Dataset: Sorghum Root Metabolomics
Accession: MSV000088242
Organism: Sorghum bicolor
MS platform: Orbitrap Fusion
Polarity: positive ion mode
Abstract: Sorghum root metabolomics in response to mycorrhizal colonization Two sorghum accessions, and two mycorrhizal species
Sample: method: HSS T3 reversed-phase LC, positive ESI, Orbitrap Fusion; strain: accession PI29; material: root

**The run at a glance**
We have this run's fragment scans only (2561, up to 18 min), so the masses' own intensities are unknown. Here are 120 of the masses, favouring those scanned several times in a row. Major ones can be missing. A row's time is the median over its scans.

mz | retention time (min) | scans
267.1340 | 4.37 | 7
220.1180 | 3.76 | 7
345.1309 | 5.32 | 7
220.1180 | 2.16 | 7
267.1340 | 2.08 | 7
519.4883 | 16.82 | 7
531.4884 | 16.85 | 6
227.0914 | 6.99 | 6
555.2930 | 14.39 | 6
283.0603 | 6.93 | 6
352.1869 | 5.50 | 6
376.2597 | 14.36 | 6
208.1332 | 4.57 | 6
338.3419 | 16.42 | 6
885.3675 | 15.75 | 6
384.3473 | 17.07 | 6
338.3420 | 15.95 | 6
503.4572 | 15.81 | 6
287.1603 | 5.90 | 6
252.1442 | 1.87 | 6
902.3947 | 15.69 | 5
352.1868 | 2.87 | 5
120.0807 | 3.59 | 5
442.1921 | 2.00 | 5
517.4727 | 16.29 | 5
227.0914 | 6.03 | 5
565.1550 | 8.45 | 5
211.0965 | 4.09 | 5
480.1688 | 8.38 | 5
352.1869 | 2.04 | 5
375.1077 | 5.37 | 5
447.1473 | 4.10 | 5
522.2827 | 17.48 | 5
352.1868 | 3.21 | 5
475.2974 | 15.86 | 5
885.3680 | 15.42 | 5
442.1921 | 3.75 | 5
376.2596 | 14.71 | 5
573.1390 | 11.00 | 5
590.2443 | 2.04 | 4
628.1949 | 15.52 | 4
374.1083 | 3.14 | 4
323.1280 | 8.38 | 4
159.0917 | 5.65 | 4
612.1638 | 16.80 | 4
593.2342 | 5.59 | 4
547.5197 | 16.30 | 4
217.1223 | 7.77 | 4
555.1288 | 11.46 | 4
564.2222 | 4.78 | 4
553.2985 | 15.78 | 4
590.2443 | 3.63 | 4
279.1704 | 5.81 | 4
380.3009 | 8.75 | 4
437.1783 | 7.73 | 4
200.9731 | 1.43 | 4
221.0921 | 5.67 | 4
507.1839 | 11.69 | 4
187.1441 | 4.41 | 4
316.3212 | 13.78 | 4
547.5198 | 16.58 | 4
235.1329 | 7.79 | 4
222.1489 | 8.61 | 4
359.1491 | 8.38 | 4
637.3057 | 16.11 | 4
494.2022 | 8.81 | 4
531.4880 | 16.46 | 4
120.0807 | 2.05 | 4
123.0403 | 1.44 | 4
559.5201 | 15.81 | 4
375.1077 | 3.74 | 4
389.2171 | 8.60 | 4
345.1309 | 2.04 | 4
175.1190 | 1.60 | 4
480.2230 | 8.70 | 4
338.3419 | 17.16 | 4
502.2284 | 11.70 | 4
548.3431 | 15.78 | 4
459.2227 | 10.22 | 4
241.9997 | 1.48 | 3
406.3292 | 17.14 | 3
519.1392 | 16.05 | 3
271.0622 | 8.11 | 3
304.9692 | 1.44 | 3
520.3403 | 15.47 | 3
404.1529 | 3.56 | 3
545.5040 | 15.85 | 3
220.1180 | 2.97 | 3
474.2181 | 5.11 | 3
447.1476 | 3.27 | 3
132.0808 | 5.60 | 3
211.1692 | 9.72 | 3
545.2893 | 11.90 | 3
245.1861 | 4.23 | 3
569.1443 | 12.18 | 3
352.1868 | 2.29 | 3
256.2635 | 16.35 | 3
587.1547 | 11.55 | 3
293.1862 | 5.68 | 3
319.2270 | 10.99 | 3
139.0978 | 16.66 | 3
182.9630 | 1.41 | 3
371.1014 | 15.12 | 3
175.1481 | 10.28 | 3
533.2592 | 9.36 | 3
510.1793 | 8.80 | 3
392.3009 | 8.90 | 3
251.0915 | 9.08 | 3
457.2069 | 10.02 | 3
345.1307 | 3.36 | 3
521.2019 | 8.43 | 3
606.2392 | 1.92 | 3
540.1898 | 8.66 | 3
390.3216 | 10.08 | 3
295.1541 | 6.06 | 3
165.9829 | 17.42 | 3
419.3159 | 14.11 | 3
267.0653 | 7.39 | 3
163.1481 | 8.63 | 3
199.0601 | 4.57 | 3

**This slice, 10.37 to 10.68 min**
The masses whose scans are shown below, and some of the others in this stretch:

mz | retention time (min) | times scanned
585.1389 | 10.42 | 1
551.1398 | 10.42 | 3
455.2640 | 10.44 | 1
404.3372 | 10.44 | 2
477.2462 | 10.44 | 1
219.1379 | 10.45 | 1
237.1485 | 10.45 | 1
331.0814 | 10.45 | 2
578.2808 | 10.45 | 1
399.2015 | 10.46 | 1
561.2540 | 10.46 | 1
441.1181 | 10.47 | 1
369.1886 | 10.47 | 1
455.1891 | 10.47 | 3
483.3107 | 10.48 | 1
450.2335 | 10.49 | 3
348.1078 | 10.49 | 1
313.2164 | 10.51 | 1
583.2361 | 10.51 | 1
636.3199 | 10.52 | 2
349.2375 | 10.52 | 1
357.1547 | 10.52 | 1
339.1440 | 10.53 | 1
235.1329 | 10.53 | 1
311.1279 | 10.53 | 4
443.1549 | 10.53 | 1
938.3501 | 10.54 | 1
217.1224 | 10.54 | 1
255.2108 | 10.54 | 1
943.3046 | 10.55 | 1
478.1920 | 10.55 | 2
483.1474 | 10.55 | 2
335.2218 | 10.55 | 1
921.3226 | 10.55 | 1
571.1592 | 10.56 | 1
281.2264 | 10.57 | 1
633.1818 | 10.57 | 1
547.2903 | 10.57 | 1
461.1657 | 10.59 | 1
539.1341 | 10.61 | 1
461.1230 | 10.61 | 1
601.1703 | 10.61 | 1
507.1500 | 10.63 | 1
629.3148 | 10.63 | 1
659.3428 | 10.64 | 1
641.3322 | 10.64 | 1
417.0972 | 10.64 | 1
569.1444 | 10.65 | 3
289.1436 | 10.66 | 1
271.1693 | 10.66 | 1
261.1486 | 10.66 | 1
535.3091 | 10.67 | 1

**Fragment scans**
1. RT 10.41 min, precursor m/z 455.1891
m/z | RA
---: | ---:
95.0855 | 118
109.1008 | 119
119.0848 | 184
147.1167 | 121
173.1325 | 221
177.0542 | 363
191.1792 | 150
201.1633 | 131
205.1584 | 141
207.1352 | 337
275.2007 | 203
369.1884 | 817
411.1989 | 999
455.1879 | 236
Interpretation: C20H32NaO10+; most likely C20H32O10 as [M+Na]+. No structure assigned. A better scan would help confirm this.
Annotated peaks:
m/z 455.1879 C20H32NaO10+ (precursor)
m/z 369.1884 C19H29O7+
m/z 207.1352 C11H20NaO2+
m/z 205.1584 C14H21O+
m/z 201.1633 C15H21+
m/z 191.1792 C14H23+
m/z 177.0542 C10H9O3+
m/z 173.1325 C13H17+
m/z 147.1167 C11H15+
m/z 119.0848 C9H11+
m/z 109.1008 C8H13+
m/z 95.0855 C7H11+

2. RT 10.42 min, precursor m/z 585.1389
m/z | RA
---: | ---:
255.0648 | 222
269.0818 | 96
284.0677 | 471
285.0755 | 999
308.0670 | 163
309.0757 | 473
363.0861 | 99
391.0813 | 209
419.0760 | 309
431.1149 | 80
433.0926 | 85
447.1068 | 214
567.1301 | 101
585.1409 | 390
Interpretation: Ion formula probably C32H25O11+. Another ion of the same compound would help confirm this.
Annotated peaks:
m/z 585.1409 C32H25O11+ (precursor)
m/z 447.1068 C25H19O8+
m/z 363.0861 C21H15O6+
m/z 309.0757 C18H13O5+
m/z 308.0670 C18H12O5+•
m/z 285.0755 C16H13O5+
m/z 284.0677 C16H12O5+•
m/z 255.0648 C15H11O4+

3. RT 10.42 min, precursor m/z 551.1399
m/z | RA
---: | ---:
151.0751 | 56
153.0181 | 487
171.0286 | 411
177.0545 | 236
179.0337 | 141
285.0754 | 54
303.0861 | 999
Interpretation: C25H27O14+; most likely C25H26O14 as [M+H]+. No structure assigned. Class: Flavonoids.
Structure candidates for C25H26O14 [M+H]+, most likely first:
COc1ccc(C2CC(=O)c3c(O)cc(OC4OC(COC(=O)CC(=O)O)C(O)C(O)C4O)cc3O2)cc1O (in silico) 0.19
none of these 0.81
Annotated peaks:
m/z 303.0861 C16H15O6+
m/z 285.0754 C16H13O5+
m/z 179.0337 C9H7O4+
m/z 177.0545 C10H9O3+
m/z 171.0286 C7H7O5+
m/z 153.0181 C7H5O4+
m/z 151.0751 C9H11O2+

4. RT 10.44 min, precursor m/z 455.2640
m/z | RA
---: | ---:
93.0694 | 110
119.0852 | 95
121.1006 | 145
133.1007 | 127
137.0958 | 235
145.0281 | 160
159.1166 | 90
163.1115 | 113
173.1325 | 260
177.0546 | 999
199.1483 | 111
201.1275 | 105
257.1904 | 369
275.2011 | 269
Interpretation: Ion formula probably C24H39O8+.
Annotated peaks:
m/z 201.1275 C14H17O+
m/z 199.1483 C15H19+
m/z 177.0546 C10H9O3+
m/z 173.1325 C13H17+
m/z 163.1115 C11H15O+
m/z 159.1166 C12H15+
m/z 145.0281 C9H5O2+
m/z 137.0958 C9H13O+
m/z 133.1007 C10H13+
m/z 121.1006 C9H13+
m/z 119.0852 C9H11+
m/z 93.0694 C7H9+

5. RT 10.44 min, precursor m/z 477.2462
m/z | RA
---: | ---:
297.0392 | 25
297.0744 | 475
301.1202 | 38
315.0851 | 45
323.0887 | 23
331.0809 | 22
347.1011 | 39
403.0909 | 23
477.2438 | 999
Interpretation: Ion formula probably C24H38NaO8+. Another ion of the same compound would help confirm this.

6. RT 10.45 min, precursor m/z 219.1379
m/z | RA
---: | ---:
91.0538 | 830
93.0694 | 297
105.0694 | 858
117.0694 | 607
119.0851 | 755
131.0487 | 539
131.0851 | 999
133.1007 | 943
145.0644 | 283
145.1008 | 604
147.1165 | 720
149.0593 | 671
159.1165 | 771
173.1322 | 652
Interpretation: Composition C14H19O2+; not identified further.
Annotated peaks:
m/z 173.1322 C13H17+
m/z 159.1165 C12H15+
m/z 149.0593 C9H9O2+
m/z 147.1165 C11H15+
m/z 145.1008 C11H13+
m/z 145.0644 C10H9O+
m/z 133.1007 C10H13+
m/z 131.0851 C10H11+
m/z 131.0487 C9H7O+
m/z 119.0851 C9H11+
m/z 117.0694 C9H9+
m/z 105.0694 C8H9+
m/z 93.0694 C7H9+
m/z 91.0538 C7H7+

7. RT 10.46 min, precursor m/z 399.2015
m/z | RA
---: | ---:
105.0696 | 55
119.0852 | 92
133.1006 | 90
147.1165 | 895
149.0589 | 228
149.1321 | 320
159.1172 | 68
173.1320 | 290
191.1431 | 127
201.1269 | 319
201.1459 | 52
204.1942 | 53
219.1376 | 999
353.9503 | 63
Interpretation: [M+H]+ of C20H30O8; a weak lead is Ptaquiloside, CC1=CC2(OC3OC(CO)C(O)C(O)C3O)CC(C)C(=O)C2C(C)(O)C12CC2 or something close to it.
Structure candidates for C20H30O8 [M+H]+, most likely first:
Ptaquiloside, CC1=CC2(OC3OC(CO)C(O)C(O)C3O)CC(C)C(=O)C2C(C)(O)C12CC2 0.13
none of these 0.87
Annotated peaks:
m/z 219.1376 C14H19O2+
m/z 201.1269 C14H17O+
m/z 191.1431 C13H19O+
m/z 173.1320 C13H17+
m/z 159.1172 C12H15+
m/z 149.1321 C11H17+
m/z 149.0589 C9H9O2+
m/z 147.1165 C11H15+
m/z 133.1006 C10H13+
m/z 119.0852 C9H11+
m/z 105.0696 C8H9+

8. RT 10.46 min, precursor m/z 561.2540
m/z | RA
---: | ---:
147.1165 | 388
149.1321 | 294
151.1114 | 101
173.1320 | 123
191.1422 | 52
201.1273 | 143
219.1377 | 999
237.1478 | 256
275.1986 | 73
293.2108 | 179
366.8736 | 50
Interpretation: Ion formula probably C26H41O13+.
Annotated peaks:
m/z 293.2108 C18H29O3+
m/z 237.1478 C14H21O3+
m/z 219.1377 C14H19O2+
m/z 201.1273 C14H17O+
m/z 191.1422 C13H19O+
m/z 173.1320 C13H17+
m/z 151.1114 C10H15O+
m/z 149.1321 C11H17+
m/z 147.1165 C11H15+

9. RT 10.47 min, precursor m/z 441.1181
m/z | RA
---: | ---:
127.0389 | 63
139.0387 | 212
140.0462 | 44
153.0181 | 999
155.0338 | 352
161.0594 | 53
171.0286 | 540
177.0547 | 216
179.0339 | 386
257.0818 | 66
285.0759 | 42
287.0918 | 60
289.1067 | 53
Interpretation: C23H21O9+; most likely C23H20O9 as [M+H]+. No structure assigned.
Annotated peaks:
m/z 289.1067 C16H17O5+
m/z 179.0339 C9H7O4+
m/z 177.0547 C10H9O3+
m/z 171.0286 C7H7O5+
m/z 161.0594 C10H9O2+
m/z 155.0338 C7H7O4+
m/z 153.0181 C7H5O4+
m/z 139.0387 C7H7O3+
m/z 127.0389 C6H7O3+

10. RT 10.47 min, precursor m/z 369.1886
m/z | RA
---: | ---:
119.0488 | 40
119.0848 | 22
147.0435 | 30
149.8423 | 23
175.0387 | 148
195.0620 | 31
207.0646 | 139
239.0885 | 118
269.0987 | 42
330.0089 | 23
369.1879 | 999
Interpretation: Ion formula probably C17H30NaO7+. Another ion of the same compound would help confirm this.
Annotated peaks:
m/z 369.1879 C17H30NaO7+ (precursor)
m/z 269.0987 C11H18NaO6+
m/z 239.0885 C10H16NaO5+
m/z 195.0620 C8H12NaO4+
m/z 175.0387 C10H7O3+
m/z 147.0435 C9H7O2+
m/z 119.0848 C9H11+
m/z 119.0488 C8H7O+

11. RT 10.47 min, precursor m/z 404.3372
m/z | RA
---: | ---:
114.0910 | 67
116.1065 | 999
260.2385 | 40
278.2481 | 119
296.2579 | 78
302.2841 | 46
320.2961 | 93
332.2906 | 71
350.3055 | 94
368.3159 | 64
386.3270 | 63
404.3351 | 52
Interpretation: C22H46NO5+; most likely C22H45NO5 as [M+H]+. No structure assigned.
Annotated peaks:
m/z 404.3351 C22H46NO5+ (precursor)
m/z 302.2841 C21H36N+
m/z 116.1065 C6H14NO+
m/z 114.0910 C6H12NO+

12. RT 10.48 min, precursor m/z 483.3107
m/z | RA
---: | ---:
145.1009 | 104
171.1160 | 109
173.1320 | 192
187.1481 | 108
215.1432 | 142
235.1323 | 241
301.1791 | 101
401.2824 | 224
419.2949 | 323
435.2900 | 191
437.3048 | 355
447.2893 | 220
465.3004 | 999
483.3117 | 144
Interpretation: Composition C30H43O5+; not identified further.

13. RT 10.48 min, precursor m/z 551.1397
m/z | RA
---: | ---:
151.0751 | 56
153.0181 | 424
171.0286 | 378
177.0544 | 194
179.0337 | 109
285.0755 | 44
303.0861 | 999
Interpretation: Composition C25H27O14+; not identified further. Class: Flavonoids.
Annotated peaks:
m/z 303.0861 C16H15O6+
m/z 285.0755 C16H13O5+
m/z 179.0337 C9H7O4+
m/z 177.0544 C10H9O3+
m/z 171.0286 C7H7O5+
m/z 153.0181 C7H5O4+
m/z 151.0751 C9H11O2+

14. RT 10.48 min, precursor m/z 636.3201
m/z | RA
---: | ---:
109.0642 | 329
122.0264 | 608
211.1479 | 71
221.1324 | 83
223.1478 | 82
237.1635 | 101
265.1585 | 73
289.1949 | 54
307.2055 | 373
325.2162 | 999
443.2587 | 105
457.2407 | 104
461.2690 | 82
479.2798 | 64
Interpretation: C33H50NO9S+; most likely C33H49NO9S as [M+H]+. No structure assigned.
Annotated peaks:
m/z 479.2798 C27H43O5S+
m/z 457.2407 C23H37O9+
m/z 443.2587 C27H39O3S+
m/z 307.2055 C22H27O+
m/z 289.1949 C22H25+
m/z 265.1585 C19H21O+
m/z 237.1635 C18H21+
m/z 223.1478 C17H19+
m/z 221.1324 C17H17+
m/z 211.1479 C16H19+
m/z 122.0264 C3H8NO2S+
m/z 109.0642 C7H9O+

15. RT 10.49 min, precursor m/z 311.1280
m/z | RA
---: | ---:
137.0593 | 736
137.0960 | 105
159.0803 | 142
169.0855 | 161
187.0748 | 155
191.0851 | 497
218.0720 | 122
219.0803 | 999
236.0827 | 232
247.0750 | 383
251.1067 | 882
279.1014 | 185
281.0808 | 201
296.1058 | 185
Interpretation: Composition C19H19O4+; not identified further.
Annotated peaks:
m/z 281.0808 C17H13O4+
m/z 279.1014 C18H15O3+
m/z 251.1067 C17H15O2+
m/z 247.0750 C17H11O2+
m/z 236.0827 C16H12O2+•
m/z 219.0803 C16H11O+
m/z 218.0720 C16H10O+•
m/z 191.0851 C15H11+
m/z 187.0748 C12H11O2+
m/z 169.0855 C9H13O3+
m/z 159.0803 C11H11O+
m/z 137.0960 C9H13O+
m/z 137.0593 C8H9O2+

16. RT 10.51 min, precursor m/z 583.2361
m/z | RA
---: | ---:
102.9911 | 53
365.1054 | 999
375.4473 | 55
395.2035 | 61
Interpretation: Ion formula probably C26H40NaO13+.

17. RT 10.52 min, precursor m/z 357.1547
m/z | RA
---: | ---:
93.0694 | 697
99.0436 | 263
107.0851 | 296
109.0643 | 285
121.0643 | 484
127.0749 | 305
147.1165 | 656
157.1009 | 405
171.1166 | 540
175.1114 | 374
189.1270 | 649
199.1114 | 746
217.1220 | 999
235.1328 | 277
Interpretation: C17H25O8+; most likely C17H24O8 as [M+H]+. No structure assigned.
Annotated peaks:
m/z 235.1328 C14H19O3+
m/z 217.1220 C14H17O2+
m/z 199.1114 C14H15O+
m/z 189.1270 C13H17O+
m/z 175.1114 C12H15O+
m/z 171.1166 C13H15+
m/z 157.1009 C12H13+
m/z 147.1165 C11H15+
m/z 127.0749 C7H11O2+
m/z 121.0643 C8H9O+
m/z 109.0643 C7H9O+
m/z 107.0851 C8H11+
m/z 99.0436 C5H7O2+
m/z 93.0694 C7H9+

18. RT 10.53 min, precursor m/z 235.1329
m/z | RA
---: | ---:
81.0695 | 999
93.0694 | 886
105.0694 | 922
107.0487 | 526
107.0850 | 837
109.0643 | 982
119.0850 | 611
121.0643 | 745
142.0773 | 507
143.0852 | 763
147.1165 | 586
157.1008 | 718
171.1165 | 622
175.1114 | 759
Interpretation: Composition C14H19O3+; not identified further.
Annotated peaks:
m/z 175.1114 C12H15O+
m/z 171.1165 C13H15+
m/z 157.1008 C12H13+
m/z 147.1165 C11H15+
m/z 143.0852 C11H11+
m/z 142.0773 C11H10+•
m/z 121.0643 C8H9O+
m/z 119.0850 C9H11+
m/z 109.0643 C7H9O+
m/z 107.0850 C8H11+
m/z 107.0487 C7H7O+
m/z 105.0694 C8H9+
m/z 93.0694 C7H9+
m/z 81.0695 C6H9+

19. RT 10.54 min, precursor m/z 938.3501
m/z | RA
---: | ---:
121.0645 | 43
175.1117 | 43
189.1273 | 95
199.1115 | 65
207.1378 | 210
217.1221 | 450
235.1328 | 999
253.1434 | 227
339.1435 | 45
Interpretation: Ion formula probably C40H60NO24+. Another ion of the same compound would help confirm this.
Annotated peaks:
m/z 339.1435 C17H23O7+
m/z 253.1434 C14H21O4+
m/z 235.1328 C14H19O3+
m/z 217.1221 C14H17O2+
m/z 207.1378 C13H19O2+
m/z 199.1115 C14H15O+
m/z 189.1273 C13H17O+
m/z 175.1117 C12H15O+
m/z 121.0645 C8H9O+

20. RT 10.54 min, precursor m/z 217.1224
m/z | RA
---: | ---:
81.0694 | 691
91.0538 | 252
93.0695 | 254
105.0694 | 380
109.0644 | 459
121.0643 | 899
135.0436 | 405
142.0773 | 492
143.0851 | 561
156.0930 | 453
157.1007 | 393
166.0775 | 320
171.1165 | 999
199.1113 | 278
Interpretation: Composition C14H17O2+; not identified further.
Annotated peaks:
m/z 199.1113 C14H15O+
m/z 171.1165 C13H15+
m/z 166.0775 C13H10+•
m/z 157.1007 C12H13+
m/z 156.0930 C12H12+•
m/z 143.0851 C11H11+
m/z 142.0773 C11H10+•
m/z 135.0436 C8H7O2+
m/z 121.0643 C8H9O+
m/z 109.0644 C7H9O+
m/z 105.0694 C8H9+
m/z 93.0695 C7H9+
m/z 91.0538 C7H7+
m/z 81.0694 C6H9+

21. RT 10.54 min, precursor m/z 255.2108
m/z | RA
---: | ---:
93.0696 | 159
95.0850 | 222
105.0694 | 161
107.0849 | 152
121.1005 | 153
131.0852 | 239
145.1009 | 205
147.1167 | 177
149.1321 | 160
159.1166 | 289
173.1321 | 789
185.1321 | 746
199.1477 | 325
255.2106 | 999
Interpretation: Composition C19H27+; not identified further.
Annotated peaks:
m/z 255.2106 C19H27+ (precursor)
m/z 199.1477 C15H19+
m/z 185.1321 C14H17+
m/z 173.1321 C13H17+
m/z 159.1166 C12H15+
m/z 149.1321 C11H17+
m/z 147.1167 C11H15+
m/z 145.1009 C11H13+
m/z 131.0852 C10H11+
m/z 121.1005 C9H13+
m/z 107.0849 C8H11+
m/z 105.0694 C8H9+
m/z 95.0850 C7H11+
m/z 93.0696 C7H9+

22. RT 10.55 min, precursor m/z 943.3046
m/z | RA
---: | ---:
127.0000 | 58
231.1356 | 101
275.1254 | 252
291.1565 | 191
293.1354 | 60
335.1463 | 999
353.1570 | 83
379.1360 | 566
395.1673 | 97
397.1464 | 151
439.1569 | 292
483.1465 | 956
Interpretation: Ion formula probably C40H56NaO24+.
Annotated peaks:
m/z 483.1465 C20H28NaO12+
m/z 439.1569 C19H28NaO10+
m/z 397.1464 C17H26NaO9+
m/z 395.1673 C18H28NaO8+
m/z 379.1360 C17H24NaO8+
m/z 335.1463 C16H24NaO6+
m/z 293.1354 C14H22NaO5+
m/z 291.1565 C15H24NaO4+
m/z 275.1254 C14H20NaO4+
m/z 231.1356 C13H20NaO2+
m/z 127.0000 C3H4NaO4+

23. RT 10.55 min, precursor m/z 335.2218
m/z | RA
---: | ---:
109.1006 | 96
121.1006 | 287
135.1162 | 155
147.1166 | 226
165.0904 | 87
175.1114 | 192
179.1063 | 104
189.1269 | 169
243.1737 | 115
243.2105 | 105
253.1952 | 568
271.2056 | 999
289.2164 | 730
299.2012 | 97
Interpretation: C20H31O4+; most likely C20H30O4 as [M+H]+. No structure assigned.
Structure candidates for C20H30O4 [M+H]+, most likely first:
C=CC1(C)CC(O)C2(CCC3C(C)(C(=O)O)CCCC3(C)C2=O)C1 0.11
8alpha-8-Hydroxy-12-oxo-13-abieten-18-oic acid, CC(C)C1=CC2(O)CCC3C(C)(C(=O)O)CCCC3(C)C2CC1=O 0.05
CC1C(=O)C23CCC4C(C)(C(=O)O)CCCC4(C)C2(O)CCC1C3 0.04
none of these 0.80
Annotated peaks:
m/z 271.2056 C19H27O+
m/z 253.1952 C19H25+
m/z 243.2105 C18H27+
m/z 243.1737 C17H23O+
m/z 189.1269 C13H17O+
m/z 179.1063 C11H15O2+
m/z 175.1114 C12H15O+
m/z 165.0904 C10H13O2+
m/z 147.1166 C11H15+
m/z 135.1162 C10H15+
m/z 121.1006 C9H13+
m/z 109.1006 C8H13+

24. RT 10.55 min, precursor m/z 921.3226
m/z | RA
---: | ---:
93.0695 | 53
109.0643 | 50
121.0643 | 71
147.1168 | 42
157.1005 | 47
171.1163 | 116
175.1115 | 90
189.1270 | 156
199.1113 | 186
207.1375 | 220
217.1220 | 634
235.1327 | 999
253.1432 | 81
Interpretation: Ion formula probably C40H57O24+. Another ion of the same compound would help confirm this.
Annotated peaks:
m/z 253.1432 C14H21O4+
m/z 235.1327 C14H19O3+
m/z 217.1220 C14H17O2+
m/z 207.1375 C13H19O2+
m/z 199.1113 C14H15O+
m/z 189.1270 C13H17O+
m/z 175.1115 C12H15O+
m/z 171.1163 C13H15+
m/z 157.1005 C12H13+
m/z 147.1168 C11H15+
m/z 121.0643 C8H9O+
m/z 109.0643 C7H9O+
m/z 93.0695 C7H9+

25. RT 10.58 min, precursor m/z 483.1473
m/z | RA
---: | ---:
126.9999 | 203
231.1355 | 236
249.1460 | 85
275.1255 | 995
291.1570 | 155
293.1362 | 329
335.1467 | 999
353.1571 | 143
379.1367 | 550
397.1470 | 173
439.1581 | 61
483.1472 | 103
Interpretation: C20H28NaO12+; most likely C20H28O12 as [M+Na]+. No structure assigned.

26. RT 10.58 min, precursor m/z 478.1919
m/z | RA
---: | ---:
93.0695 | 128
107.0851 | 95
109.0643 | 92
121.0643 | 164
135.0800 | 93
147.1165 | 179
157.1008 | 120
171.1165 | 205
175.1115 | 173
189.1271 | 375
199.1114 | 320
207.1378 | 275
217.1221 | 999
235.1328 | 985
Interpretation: Appears at about the same time as scan 25, and the two masses fit one molecule, C20H28O12, as [M+Na]+ there and [M+NH4]+ here. That would make the ion C20H32NO12+.
Annotated peaks:
m/z 235.1328 C14H19O3+
m/z 217.1221 C14H17O2+
m/z 207.1378 C13H19O2+
m/z 199.1114 C14H15O+
m/z 189.1271 C13H17O+
m/z 175.1115 C12H15O+
m/z 171.1165 C13H15+
m/z 157.1008 C12H13+
m/z 147.1165 C11H15+
m/z 135.0800 C9H11O+
m/z 121.0643 C8H9O+
m/z 109.0643 C7H9O+
m/z 107.0851 C8H11+
m/z 93.0695 C7H9+

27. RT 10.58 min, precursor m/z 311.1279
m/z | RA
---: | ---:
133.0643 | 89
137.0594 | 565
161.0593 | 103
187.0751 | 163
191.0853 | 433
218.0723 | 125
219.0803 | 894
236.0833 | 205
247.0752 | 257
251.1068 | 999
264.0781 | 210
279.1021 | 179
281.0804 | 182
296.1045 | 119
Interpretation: Composition C19H19O4+; not identified further.
Annotated peaks:
m/z 281.0804 C17H13O4+
m/z 264.0781 C17H12O3+•
m/z 251.1068 C17H15O2+
m/z 247.0752 C17H11O2+
m/z 236.0833 C16H12O2+•
m/z 219.0803 C16H11O+
m/z 218.0723 C16H10O+•
m/z 191.0853 C15H11+
m/z 187.0751 C12H11O2+
m/z 161.0593 C10H9O2+
m/z 137.0594 C8H9O2+
m/z 133.0643 C9H9O+

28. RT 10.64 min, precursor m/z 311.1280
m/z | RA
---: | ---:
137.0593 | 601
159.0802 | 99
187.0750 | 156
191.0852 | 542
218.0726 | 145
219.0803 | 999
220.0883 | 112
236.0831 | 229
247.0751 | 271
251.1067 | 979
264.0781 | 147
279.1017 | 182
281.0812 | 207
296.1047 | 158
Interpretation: Composition C19H19O4+; not identified further.
Annotated peaks:
m/z 264.0781 C17H12O3+•
m/z 251.1067 C17H15O2+
m/z 247.0751 C17H11O2+
m/z 236.0831 C16H12O2+•
m/z 220.0883 C16H12O+•
m/z 219.0803 C16H11O+
m/z 218.0726 C16H10O+•
m/z 191.0852 C15H11+
m/z 187.0750 C12H11O2+
m/z 159.0802 C11H11O+
m/z 137.0593 C8H9O2+

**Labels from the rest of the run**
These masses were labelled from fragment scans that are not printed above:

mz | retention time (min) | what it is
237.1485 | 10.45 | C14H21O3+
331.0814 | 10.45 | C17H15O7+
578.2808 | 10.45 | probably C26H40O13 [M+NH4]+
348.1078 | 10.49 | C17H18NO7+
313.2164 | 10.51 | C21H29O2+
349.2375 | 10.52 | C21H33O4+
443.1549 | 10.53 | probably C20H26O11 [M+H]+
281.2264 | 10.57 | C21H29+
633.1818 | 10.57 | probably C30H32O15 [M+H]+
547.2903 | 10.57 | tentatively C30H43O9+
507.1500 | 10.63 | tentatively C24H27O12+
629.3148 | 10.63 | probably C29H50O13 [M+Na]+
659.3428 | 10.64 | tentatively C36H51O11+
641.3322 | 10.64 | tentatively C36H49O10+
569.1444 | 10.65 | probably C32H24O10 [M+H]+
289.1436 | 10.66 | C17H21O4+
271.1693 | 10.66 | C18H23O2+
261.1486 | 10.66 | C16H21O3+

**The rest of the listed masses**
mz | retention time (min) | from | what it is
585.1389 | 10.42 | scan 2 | tentatively C32H25O11+
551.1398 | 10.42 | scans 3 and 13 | probably C25H26O14 [M+H]+
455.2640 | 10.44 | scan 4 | tentatively C24H39O8+
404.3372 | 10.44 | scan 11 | probably C22H45NO5 [M+H]+
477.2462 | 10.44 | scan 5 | tentatively C24H38NaO8+
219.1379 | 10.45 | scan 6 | C14H19O2+
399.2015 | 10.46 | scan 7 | tentatively Ptaquiloside or an isomer, C20H30O8 [M+H]+
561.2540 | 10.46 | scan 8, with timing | probably [M+H]+ of the molecule that gives 578.2808 (C26H40O13)
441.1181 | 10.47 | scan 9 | probably C23H20O9 [M+H]+
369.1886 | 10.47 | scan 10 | tentatively C17H30NaO7+
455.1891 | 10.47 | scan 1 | probably C20H32O10 [M+Na]+
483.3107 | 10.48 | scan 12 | probably C30H43O5+
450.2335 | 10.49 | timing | probably [M+NH4]+ of the molecule that gives 455.1891 (C20H32O10)
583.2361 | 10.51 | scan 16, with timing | probably [M+Na]+ of the molecule that gives 578.2808 (C26H40O13)
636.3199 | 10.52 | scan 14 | probably C33H49NO9S [M+H]+
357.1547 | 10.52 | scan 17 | probably C17H24O8 [M+H]+
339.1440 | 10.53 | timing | probably [M+H-H2O]+ of the molecule that gives 357.1547 (C17H24O8)
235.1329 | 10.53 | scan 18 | C14H19O3+
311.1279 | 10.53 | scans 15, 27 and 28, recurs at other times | C19H19O4+ (perhaps background, or a peak's tail)
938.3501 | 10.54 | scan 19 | tentatively C40H60NO24+
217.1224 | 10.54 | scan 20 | C14H17O2+
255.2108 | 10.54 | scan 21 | C19H27+
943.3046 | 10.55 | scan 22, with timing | probably [2M+Na]+ of the molecule that gives 483.1474 (C20H28O12)
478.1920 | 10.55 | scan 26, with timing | probably [M+NH4]+ of the molecule that gives 483.1474 (C20H28O12)
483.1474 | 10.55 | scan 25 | probably C20H28O12 [M+Na]+
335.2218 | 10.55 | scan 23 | probably C20H30O4 [M+H]+
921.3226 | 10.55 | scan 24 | tentatively C40H57O24+
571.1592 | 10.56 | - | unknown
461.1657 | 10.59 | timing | probably [M+H]+ of the molecule that gives 483.1474 (C20H28O12)
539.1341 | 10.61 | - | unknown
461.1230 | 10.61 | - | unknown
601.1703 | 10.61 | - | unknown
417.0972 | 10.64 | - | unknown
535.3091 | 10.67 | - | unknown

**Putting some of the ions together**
- At 10.45 min, 3 masses probably come from one molecule, C26H40O13: 578.2808 [M+NH4]+, 561.2540 [M+H]+ and 583.2361 [M+Na]+.
- At 10.47 min, 2 masses probably come from one molecule, C20H32O10: 455.1891 [M+Na]+ and 450.2335 [M+NH4]+.
- At 10.52 min, 2 masses probably come from one molecule, C17H24O8: 357.1547 [M+H]+ and 339.1440 [M+H-H2O]+.
- At 10.55 min, 4 masses probably come from one molecule, C20H28O12: 483.1474 [M+Na]+, 461.1657 [M+H]+, 478.1920 [M+NH4]+ and 943.3046 [2M+Na]+.